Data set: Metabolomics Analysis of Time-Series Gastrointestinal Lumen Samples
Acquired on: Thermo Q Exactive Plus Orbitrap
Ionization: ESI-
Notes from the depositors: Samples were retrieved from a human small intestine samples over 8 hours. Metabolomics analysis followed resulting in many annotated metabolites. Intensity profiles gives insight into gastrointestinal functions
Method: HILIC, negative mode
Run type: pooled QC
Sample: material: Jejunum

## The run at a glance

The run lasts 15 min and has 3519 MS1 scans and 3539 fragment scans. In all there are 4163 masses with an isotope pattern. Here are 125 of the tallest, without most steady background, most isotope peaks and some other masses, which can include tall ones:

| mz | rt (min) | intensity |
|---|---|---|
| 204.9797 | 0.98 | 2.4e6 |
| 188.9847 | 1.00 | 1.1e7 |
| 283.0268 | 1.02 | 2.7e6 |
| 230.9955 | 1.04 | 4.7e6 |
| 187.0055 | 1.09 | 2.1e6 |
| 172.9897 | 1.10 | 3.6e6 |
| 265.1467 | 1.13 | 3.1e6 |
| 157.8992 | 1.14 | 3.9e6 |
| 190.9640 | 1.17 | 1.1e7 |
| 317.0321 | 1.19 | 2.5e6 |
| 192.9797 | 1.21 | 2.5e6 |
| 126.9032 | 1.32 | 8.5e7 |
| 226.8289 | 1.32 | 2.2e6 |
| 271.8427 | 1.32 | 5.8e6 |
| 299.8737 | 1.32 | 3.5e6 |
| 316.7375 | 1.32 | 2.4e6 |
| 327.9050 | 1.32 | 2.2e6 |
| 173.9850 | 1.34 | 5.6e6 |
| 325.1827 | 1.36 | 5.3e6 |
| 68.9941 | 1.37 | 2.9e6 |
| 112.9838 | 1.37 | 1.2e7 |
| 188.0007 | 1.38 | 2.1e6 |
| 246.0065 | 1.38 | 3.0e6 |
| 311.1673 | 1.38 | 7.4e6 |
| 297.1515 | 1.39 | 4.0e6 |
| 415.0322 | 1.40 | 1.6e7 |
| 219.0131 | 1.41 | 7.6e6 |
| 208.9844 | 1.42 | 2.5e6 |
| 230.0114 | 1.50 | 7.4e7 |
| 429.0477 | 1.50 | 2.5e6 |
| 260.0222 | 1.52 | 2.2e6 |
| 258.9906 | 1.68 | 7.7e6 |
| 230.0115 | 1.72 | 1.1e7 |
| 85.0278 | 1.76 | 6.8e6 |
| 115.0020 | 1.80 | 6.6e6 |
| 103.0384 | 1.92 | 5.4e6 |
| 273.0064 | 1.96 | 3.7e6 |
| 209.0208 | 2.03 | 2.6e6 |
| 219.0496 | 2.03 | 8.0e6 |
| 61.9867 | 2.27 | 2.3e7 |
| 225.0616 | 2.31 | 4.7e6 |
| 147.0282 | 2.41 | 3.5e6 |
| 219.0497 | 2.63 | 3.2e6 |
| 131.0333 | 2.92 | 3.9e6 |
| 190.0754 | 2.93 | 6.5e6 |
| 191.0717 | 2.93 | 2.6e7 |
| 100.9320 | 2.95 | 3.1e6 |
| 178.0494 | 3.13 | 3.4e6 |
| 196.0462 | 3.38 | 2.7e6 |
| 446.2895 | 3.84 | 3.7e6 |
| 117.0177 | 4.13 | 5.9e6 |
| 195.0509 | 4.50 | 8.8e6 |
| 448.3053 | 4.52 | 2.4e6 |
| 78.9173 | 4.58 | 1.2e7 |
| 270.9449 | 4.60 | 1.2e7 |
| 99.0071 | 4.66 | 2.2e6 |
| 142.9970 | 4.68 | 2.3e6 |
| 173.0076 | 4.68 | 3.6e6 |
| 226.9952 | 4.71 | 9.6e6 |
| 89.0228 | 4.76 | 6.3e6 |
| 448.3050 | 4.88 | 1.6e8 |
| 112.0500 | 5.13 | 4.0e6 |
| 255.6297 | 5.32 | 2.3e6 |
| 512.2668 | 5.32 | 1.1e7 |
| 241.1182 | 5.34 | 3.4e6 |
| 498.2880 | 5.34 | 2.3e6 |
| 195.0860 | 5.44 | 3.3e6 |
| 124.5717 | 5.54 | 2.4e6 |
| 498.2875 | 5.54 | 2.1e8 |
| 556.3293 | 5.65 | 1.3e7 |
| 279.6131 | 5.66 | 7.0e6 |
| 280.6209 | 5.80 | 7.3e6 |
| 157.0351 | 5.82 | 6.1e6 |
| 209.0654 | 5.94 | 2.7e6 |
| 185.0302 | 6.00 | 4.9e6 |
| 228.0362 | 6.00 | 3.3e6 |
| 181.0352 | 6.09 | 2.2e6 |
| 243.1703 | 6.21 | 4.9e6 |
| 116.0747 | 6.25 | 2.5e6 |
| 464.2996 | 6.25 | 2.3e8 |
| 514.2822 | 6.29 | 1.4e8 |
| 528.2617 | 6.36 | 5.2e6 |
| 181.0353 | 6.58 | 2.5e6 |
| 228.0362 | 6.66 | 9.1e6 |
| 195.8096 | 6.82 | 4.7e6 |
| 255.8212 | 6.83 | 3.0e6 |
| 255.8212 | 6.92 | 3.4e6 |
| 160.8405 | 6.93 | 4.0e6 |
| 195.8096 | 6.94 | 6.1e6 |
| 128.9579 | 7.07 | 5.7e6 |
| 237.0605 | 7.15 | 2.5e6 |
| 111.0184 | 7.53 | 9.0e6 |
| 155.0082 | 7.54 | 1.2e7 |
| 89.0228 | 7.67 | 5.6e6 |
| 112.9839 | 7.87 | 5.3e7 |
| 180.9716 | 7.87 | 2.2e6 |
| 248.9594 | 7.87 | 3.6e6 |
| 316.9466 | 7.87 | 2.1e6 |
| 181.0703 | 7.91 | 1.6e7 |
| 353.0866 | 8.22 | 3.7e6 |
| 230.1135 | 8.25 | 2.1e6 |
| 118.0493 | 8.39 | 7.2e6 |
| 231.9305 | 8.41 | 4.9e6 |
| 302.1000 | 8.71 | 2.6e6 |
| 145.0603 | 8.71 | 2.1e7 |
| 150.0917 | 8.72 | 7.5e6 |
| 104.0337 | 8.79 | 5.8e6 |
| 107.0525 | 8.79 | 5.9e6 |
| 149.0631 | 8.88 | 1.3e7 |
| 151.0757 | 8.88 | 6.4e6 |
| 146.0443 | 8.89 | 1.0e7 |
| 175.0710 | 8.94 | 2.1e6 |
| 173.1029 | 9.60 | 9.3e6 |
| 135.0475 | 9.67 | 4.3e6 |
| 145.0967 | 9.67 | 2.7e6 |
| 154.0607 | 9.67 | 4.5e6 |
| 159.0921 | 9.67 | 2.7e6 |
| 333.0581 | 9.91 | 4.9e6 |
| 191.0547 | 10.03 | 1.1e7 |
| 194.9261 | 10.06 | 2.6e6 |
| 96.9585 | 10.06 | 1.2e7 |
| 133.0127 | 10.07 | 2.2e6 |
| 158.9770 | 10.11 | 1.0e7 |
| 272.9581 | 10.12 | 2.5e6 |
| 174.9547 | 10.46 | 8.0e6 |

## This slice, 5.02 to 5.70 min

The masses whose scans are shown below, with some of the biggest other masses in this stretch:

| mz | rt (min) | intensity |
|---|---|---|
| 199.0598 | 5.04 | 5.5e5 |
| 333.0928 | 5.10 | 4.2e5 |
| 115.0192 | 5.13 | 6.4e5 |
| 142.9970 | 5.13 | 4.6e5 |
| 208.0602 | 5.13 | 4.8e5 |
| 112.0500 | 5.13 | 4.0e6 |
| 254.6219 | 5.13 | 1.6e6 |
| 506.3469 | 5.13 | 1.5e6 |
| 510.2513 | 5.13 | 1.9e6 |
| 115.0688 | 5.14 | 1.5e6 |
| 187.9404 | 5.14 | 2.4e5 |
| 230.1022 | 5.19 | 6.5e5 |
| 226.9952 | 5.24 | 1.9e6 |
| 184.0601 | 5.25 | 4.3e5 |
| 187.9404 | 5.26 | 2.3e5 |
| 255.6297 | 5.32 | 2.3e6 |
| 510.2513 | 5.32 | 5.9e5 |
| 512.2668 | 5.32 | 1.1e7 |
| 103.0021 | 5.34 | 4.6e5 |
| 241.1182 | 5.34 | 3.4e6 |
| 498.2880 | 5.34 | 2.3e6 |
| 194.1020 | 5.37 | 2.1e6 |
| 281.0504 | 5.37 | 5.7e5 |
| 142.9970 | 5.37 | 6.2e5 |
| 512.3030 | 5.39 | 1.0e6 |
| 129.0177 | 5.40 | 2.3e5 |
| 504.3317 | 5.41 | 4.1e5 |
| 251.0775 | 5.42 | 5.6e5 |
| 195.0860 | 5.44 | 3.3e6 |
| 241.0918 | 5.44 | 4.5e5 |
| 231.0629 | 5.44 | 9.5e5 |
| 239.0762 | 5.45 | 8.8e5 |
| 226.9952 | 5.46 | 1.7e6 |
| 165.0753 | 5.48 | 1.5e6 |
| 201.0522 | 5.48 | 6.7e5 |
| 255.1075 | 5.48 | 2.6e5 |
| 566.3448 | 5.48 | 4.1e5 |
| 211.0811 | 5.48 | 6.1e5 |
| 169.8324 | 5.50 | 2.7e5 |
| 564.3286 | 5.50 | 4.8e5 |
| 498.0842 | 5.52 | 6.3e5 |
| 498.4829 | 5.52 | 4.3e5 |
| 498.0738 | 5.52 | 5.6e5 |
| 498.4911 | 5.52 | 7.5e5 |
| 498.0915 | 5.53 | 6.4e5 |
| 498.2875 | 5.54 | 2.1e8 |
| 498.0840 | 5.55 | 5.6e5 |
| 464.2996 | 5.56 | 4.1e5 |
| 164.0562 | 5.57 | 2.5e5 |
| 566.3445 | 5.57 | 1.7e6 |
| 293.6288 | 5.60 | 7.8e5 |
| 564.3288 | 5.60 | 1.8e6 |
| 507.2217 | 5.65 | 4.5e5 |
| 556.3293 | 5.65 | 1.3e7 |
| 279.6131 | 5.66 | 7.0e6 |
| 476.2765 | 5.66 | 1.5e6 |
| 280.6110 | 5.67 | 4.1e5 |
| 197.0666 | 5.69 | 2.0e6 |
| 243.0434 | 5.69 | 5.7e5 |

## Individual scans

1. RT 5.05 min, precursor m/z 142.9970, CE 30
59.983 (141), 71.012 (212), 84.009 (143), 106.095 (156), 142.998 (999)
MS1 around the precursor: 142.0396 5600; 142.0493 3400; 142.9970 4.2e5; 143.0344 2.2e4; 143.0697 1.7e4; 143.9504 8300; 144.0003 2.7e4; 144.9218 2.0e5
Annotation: The ion is C5H3O5-. A better scan would help confirm this.

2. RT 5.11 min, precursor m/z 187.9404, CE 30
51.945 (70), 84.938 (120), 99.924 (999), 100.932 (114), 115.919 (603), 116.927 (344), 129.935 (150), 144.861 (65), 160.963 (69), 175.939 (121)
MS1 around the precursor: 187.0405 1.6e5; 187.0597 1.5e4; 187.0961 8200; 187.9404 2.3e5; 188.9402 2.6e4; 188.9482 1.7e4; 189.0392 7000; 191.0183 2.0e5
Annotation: Likely inorganic or metal-containing ion. Estimated probability 0.80.

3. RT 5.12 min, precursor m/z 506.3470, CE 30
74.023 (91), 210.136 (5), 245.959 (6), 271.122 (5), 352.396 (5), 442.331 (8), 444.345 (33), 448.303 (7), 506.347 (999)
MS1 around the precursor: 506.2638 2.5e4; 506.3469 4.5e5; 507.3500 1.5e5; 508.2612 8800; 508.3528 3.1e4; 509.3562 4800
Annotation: Likely formula C29H49NO6 ([M-H]-, ion C29H48NO6-). Estimated probability 0.75.
Peaks:
  74.023 C2H4NO2-
  442.331 C28H44NO3- (loss of CH2O2 + H2O)
  444.345 C28H46NO3- (loss of CH2O3)
  448.303 C26H42NO5- (loss of C3H6O)
  506.347 C29H48NO6- precursor

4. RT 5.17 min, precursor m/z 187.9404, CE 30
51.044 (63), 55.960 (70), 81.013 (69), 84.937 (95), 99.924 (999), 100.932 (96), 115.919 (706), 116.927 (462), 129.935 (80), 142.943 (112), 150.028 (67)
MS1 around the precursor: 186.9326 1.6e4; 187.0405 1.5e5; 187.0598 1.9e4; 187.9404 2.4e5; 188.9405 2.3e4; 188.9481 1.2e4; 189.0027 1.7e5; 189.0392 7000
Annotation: Likely inorganic or metal-containing ion. Estimated probability 0.80.

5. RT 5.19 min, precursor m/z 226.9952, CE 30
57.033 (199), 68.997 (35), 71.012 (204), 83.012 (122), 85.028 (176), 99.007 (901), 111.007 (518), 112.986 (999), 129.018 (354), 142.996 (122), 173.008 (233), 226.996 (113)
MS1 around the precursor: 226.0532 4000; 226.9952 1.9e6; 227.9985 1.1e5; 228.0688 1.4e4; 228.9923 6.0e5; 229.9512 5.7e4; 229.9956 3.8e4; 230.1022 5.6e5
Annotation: Likely formula C6H9ClO7 ([M-H]-, ion C6H8ClO7-). Estimated probability 0.81.
Chance of each structure:
  O=C1OC(C(O)CO)C2(O)OC12O as [M+Cl]- (8%)
  5-[(1S)-1,2-dihydroxyethyl]-4-hydroperoxyoxolane-2,3-dione, O=C1OC(C(O)CO)C(OO)C1=O as [M+Cl]- (7%)
  5-[(1S)-1,2-dihydroxyethyl]-3,3-dihydroxyoxolane-2,4-dione, O=C1OC(C(O)CO)C(=O)C1(O)O as [M+Cl]- (6%)
  O=C(O)C(O)C(O)C(Cl)C(O)C(=O)O as [M-H]- (in silico) (4%)
  other (75%)
Peaks:
  57.033 C3H5O- (loss of C3H3ClO6)
  71.012 C3H3O2- (loss of C3H5ClO5)
  83.012 C4H3O2- (loss of C2H5ClO5)
  85.028 C4H5O2- (loss of C2H3ClO5)
  99.007 C4H3O3- (loss of C2H5ClO4)
  111.007 C5H3O3-
  112.986 C4HO4-
  129.018 C5H5O4- (loss of CH3ClO3)
  142.996 C5H3O5-
  173.008 C6H5O6-
  226.996 C6H8ClO7- precursor

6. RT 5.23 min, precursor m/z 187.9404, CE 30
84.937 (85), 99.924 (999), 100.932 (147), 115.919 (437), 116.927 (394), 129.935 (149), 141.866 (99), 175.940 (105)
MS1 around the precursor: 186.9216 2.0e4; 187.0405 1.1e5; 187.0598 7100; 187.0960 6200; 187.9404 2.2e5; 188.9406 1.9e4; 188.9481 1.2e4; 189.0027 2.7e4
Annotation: Likely inorganic or metal-containing ion. Estimated probability 0.80.

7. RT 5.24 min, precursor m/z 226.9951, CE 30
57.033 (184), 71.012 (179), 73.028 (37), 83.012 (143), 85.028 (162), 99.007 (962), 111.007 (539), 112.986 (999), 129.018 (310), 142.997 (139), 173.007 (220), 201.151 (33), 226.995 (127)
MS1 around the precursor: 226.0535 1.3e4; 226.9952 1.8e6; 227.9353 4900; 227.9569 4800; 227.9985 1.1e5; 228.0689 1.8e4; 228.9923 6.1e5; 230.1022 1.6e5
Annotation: Likely formula C6H9ClO7 ([M-H]-, ion C6H8ClO7-). Estimated probability 0.81.
Chance of each structure:
  O=C1OC(C(O)CO)C2(O)OC12O as [M+Cl]- (8%)
  5-[(1S)-1,2-dihydroxyethyl]-4-hydroperoxyoxolane-2,3-dione, O=C1OC(C(O)CO)C(OO)C1=O as [M+Cl]- (7%)
  5-[(1S)-1,2-dihydroxyethyl]-3,3-dihydroxyoxolane-2,4-dione, O=C1OC(C(O)CO)C(=O)C1(O)O as [M+Cl]- (6%)
  O=C(O)C(O)C(O)C(Cl)C(O)C(=O)O as [M-H]- (in silico) (4%)
  other (75%)
Peaks:
  57.033 C3H5O- (loss of C3H3ClO6)
  71.012 C3H3O2- (loss of C3H5ClO5)
  83.012 C4H3O2- (loss of C2H5ClO5)
  85.028 C4H5O2- (loss of C2H3ClO5)
  99.007 C4H3O3- (loss of C2H5ClO4)
  111.007 C5H3O3-
  112.986 C4HO4-
  129.018 C5H5O4- (loss of CH3ClO3)
  142.997 C5H3O5-
  173.007 C6H5O6-
  226.995 C6H8ClO7- precursor

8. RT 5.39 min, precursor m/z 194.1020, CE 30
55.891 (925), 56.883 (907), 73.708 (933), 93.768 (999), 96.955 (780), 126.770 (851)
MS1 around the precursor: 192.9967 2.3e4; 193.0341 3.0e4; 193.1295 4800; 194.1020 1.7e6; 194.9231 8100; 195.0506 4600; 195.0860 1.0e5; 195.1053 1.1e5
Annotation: Best ion formula, uncertain: C7H16NO5-. A better scan would help confirm this. Much of the strong signal is not assigned to this ion.

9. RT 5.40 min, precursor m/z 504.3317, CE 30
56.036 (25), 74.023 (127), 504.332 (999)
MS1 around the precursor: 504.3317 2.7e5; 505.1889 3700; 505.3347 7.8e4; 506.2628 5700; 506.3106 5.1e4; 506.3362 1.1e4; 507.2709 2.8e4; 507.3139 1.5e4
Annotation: Best ion formula, uncertain: C29H46NO6-. Estimated probability 0.54.
Peaks:
  74.023 C2H4NO2-
  504.332 C29H46NO6- precursor

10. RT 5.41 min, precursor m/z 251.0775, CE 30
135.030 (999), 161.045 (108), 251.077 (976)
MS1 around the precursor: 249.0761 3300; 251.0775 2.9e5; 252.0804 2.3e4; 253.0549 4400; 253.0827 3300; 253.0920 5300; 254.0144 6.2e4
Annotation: [M-H]- of C10H12N4O4, probably Deoxyinosine, O=c1[nH]cnc2c1ncn2C1CC(O)C(CO)O1. Estimated probability 0.75.
Chance of each structure for C10H12N4O4 [M-H]-:
  Deoxyinosine, O=c1[nH]cnc2c1ncn2C1CC(O)C(CO)O1 (75%)
  other (25%)
Peaks:
  135.030 C5H3N4O- from *n1cnc2c(=O)[nH]cnc21
  161.045 C7H5N4O- (loss of C3H6O3)
  251.077 C10H11N4O4- precursor

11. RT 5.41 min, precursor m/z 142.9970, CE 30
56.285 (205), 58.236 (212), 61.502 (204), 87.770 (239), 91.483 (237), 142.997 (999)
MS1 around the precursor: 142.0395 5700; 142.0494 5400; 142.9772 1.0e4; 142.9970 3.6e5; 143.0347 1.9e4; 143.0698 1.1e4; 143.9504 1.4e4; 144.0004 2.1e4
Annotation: Best ion formula, uncertain: C5H3O5-. A better scan would help confirm this. Much of the strong signal is not assigned to this ion.

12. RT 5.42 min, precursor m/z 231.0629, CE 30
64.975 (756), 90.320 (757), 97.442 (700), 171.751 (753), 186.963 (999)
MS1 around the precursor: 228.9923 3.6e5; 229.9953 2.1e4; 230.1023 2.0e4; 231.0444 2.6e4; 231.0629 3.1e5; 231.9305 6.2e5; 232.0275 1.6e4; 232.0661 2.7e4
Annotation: The ion is C7H16ClO6-. This ion alone may not settle the call. Much of the strong signal is not assigned to this ion.

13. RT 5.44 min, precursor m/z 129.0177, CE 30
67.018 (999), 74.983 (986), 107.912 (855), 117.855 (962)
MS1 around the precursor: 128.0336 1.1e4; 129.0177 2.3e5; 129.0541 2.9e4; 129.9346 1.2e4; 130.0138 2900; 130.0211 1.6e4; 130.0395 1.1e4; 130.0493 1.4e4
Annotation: The ion is C5H5O4-. Possibly formed in the source.

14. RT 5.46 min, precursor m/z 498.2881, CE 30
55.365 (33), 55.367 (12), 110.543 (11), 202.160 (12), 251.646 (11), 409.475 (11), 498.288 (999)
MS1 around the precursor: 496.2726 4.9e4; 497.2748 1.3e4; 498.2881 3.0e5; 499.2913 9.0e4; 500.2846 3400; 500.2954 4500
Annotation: Best ion formula, uncertain: C26H44NO6S-. A better scan would help confirm this.

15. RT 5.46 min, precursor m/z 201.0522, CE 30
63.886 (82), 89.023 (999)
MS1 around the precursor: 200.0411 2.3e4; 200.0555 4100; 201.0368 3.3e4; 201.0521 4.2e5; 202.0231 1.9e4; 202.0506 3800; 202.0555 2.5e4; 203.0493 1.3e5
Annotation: Likely formula C6H14O5 ([M+Cl]-, ion C6H14ClO5-). This ion alone may not settle the call. Estimated probability 0.79.
Peaks:
  89.023 C3H5O3-

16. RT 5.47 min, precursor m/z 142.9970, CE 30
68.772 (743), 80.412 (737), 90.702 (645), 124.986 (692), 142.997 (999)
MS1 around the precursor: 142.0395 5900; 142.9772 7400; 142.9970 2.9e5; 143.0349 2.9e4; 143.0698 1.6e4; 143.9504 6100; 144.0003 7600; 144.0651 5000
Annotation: Best ion formula, uncertain: C5H3O5-. A better scan would help confirm this.

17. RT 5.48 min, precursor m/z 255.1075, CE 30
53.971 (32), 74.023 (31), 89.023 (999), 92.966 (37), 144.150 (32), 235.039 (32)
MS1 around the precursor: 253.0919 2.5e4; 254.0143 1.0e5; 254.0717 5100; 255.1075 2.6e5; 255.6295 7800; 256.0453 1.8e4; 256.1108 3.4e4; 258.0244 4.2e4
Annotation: Likely formula C7H16O6 ([M+CH3COO]-, ion C9H19O8-). This ion alone may not settle the call. Estimated probability 0.84.
Peaks:
  89.023 C3H5O3- (loss of C6H14O5)

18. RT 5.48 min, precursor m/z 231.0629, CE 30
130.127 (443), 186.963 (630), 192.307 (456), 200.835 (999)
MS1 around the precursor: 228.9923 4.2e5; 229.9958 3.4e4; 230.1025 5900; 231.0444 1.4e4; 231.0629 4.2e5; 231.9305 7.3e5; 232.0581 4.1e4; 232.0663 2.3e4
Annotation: The ion is C7H16ClO6-. This ion alone may not settle the call. Much of the strong signal is not assigned to this ion.

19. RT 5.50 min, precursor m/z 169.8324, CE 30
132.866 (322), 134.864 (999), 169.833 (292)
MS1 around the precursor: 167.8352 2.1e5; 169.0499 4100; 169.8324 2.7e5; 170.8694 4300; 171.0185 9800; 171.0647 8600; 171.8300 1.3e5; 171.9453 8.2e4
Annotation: Likely inorganic or metal-containing ion. A better scan would help confirm this. Estimated probability 0.78.

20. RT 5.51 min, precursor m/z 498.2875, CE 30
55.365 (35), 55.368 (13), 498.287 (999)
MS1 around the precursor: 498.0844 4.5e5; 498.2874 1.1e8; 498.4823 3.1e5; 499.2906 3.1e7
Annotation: Best ion formula, uncertain: C26H44NO6S-. A better scan would help confirm this.

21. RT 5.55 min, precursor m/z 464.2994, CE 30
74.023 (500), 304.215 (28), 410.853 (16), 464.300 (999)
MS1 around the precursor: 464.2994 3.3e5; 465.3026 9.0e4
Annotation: Likely formula C26H43NO6 ([M-H]-, ion C26H42NO6-). Estimated probability 0.89. Likely class: Steroids and steroid derivatives.
Chance of each structure for C26H43NO6 [M-H]-:
  CC(CCC(=O)NCC(=O)O)C1CCC2C3CC(O)C4C(O)CCCC4(C)C3CC(O)C12C (22%)
  CC(CCC(=O)NCC(=O)O)C1CCC2C3C(O)CC4CC(O)CCC4(C)C3CC(C)C12O (9%)
  CC(CCC(=O)NCC(=O)O)C1CCC2C3CC(O)C4CC(O)CCC4(C)C3CC(O)C12C (9%)
  glycohyocholic acid, CC(CCC(=O)NCC(=O)O)C1CCC2C3C(O)C(O)C4CC(O)CCC4(C)C3CCC12C (7%)
  CC12CCC3C(CCC4CCC(O)C(O)C43C)C1CCC2C(CO)CCC(=O)NCC(=O)O (5%)
  other (48%)
Peaks:
  74.023 C2H4NO2-
  464.300 C26H42NO6- precursor

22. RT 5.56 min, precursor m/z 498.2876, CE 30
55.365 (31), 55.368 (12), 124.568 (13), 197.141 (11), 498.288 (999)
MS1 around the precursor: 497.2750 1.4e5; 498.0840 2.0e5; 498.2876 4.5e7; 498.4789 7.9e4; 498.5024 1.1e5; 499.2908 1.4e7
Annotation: Best ion formula, uncertain: C26H44NO6S-. A better scan would help confirm this.

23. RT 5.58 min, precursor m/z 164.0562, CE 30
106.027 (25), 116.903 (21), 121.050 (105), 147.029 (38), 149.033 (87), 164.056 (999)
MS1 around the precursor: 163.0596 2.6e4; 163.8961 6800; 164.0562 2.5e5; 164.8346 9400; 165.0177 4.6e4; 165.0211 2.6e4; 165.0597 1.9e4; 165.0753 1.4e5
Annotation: [M-H]- of C6H7N5O; best candidate, uncertain: 7-MeG, Cn1cnc2nc(N)nc(O)c21. Estimated probability 0.51. Likely class: Imidazopyrimidines.
Chance of each structure for C6H7N5O [M-H]-:
  7-MeG, Cn1cnc2nc(N)nc(O)c21 (51%)
  9-Methylguanine, Cn1cnc2c(O)nc(N)nc21 (6%)
  3-Methyl-guanine, Cn1c(N)nc(=O)c2[nH]cnc21 (4%)
  other (39%)
Peaks:
  121.050 C5H5N4- (loss of HNCO)
  164.056 C6H6N5O- precursor

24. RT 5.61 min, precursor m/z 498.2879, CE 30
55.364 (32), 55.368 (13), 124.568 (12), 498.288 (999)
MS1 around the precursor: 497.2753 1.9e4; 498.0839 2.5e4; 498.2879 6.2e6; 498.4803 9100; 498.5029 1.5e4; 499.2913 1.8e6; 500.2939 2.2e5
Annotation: Best ion formula, uncertain: C26H44NO6S-. A better scan would help confirm this.

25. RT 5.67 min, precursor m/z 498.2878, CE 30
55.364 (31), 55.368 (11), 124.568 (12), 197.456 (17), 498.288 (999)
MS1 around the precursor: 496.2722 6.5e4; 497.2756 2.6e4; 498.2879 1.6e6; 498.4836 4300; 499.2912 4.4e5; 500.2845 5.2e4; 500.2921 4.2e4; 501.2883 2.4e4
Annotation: Best ion formula, uncertain: C23H46O9P-. What was isolated is the M+1 isotope of that ion.

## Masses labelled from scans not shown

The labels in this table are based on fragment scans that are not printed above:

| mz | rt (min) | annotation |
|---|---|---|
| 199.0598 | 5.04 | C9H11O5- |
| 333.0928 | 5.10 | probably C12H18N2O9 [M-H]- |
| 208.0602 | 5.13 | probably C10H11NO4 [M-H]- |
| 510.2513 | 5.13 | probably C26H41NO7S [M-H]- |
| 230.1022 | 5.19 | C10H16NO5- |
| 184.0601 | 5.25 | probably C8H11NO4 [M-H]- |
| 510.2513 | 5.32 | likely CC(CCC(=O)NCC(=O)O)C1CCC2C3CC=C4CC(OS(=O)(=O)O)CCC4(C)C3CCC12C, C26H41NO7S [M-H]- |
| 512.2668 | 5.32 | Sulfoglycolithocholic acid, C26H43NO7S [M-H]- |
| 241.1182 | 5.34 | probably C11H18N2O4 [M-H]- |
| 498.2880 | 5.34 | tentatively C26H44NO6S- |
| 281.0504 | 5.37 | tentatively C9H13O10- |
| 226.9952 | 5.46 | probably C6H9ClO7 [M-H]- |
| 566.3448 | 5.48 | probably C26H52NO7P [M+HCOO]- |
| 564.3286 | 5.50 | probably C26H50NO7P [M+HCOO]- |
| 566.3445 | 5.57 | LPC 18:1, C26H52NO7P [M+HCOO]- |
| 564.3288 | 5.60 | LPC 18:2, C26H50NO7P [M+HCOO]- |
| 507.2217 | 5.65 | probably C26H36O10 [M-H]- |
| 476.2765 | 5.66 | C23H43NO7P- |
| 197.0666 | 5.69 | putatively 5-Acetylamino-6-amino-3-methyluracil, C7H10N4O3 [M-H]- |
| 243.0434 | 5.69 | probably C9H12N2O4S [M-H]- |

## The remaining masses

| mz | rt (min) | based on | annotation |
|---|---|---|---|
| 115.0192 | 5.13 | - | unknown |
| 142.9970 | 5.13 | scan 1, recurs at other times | probably C5H3O5- (perhaps background, or a peak's tail) |
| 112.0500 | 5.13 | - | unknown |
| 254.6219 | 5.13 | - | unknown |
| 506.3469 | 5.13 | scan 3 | probably C29H49NO6 [M-H]- |
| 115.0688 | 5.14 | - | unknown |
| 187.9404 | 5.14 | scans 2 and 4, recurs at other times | probably an inorganic or metal-containing ion (perhaps background, or a peak's tail) |
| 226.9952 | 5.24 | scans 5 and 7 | probably C6H9ClO7 [M-H]- |
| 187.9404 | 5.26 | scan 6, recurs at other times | probably an inorganic or metal-containing ion (perhaps background, or a peak's tail) |
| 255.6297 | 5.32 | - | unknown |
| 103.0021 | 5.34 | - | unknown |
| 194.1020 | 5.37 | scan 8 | tentatively C7H16NO5- (the spectrum may be mixed) |
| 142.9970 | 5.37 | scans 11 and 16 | tentatively C5H3O5- (the spectrum may be mixed) |
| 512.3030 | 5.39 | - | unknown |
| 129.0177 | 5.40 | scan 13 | probably C5H5O4- |
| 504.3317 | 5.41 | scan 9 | tentatively C29H46NO6- |
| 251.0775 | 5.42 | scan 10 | likely Deoxyinosine, C10H12N4O4 [M-H]- |
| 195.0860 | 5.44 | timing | probably [M-H]- of the molecule that gives 231.0629 (C7H16O6) |
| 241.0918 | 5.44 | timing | probably [M+HCOO]- of the molecule that gives 231.0629 (C7H16O6) |
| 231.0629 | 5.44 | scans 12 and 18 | probably C7H16ClO6- (the spectrum may be mixed), which with 195.0860 and 241.0918 fits [M+Cl]- of C7H16O6 |
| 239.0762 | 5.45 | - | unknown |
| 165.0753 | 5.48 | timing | probably [M-H]- of the molecule that gives 201.0522 (C6H14O5) |
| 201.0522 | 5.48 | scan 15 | probably C6H14O5 [M+Cl]- |
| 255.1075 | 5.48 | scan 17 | probably C7H16O6 [M+CH3COO]- |
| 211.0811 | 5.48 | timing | probably [M+HCOO]- of the molecule that gives 201.0522 (C6H14O5) |
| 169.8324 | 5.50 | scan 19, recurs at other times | probably an inorganic or metal-containing ion (perhaps background, or a peak's tail) |
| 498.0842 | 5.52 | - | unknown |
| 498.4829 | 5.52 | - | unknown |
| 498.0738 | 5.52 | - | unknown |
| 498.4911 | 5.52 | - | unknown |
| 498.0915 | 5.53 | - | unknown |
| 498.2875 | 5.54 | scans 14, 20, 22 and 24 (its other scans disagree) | tentatively C26H44NO6S- |
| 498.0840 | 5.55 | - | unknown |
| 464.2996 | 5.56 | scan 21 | probably C26H43NO6 [M-H]- |
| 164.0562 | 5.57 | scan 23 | tentatively 7-MeG, C6H7N5O [M-H]- |
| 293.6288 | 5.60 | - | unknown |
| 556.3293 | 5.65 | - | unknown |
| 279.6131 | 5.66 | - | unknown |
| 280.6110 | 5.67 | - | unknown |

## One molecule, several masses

- At 5.44 min, 3 masses probably come from one molecule, C7H16O6: 231.0629 [M+Cl]-, 195.0860 [M-H]- and 241.0918 [M+HCOO]-.
- At 5.48 min, 3 masses probably come from one molecule, C6H14O5: 201.0522 [M+Cl]-, 165.0753 [M-H]- and 211.0811 [M+HCOO]-.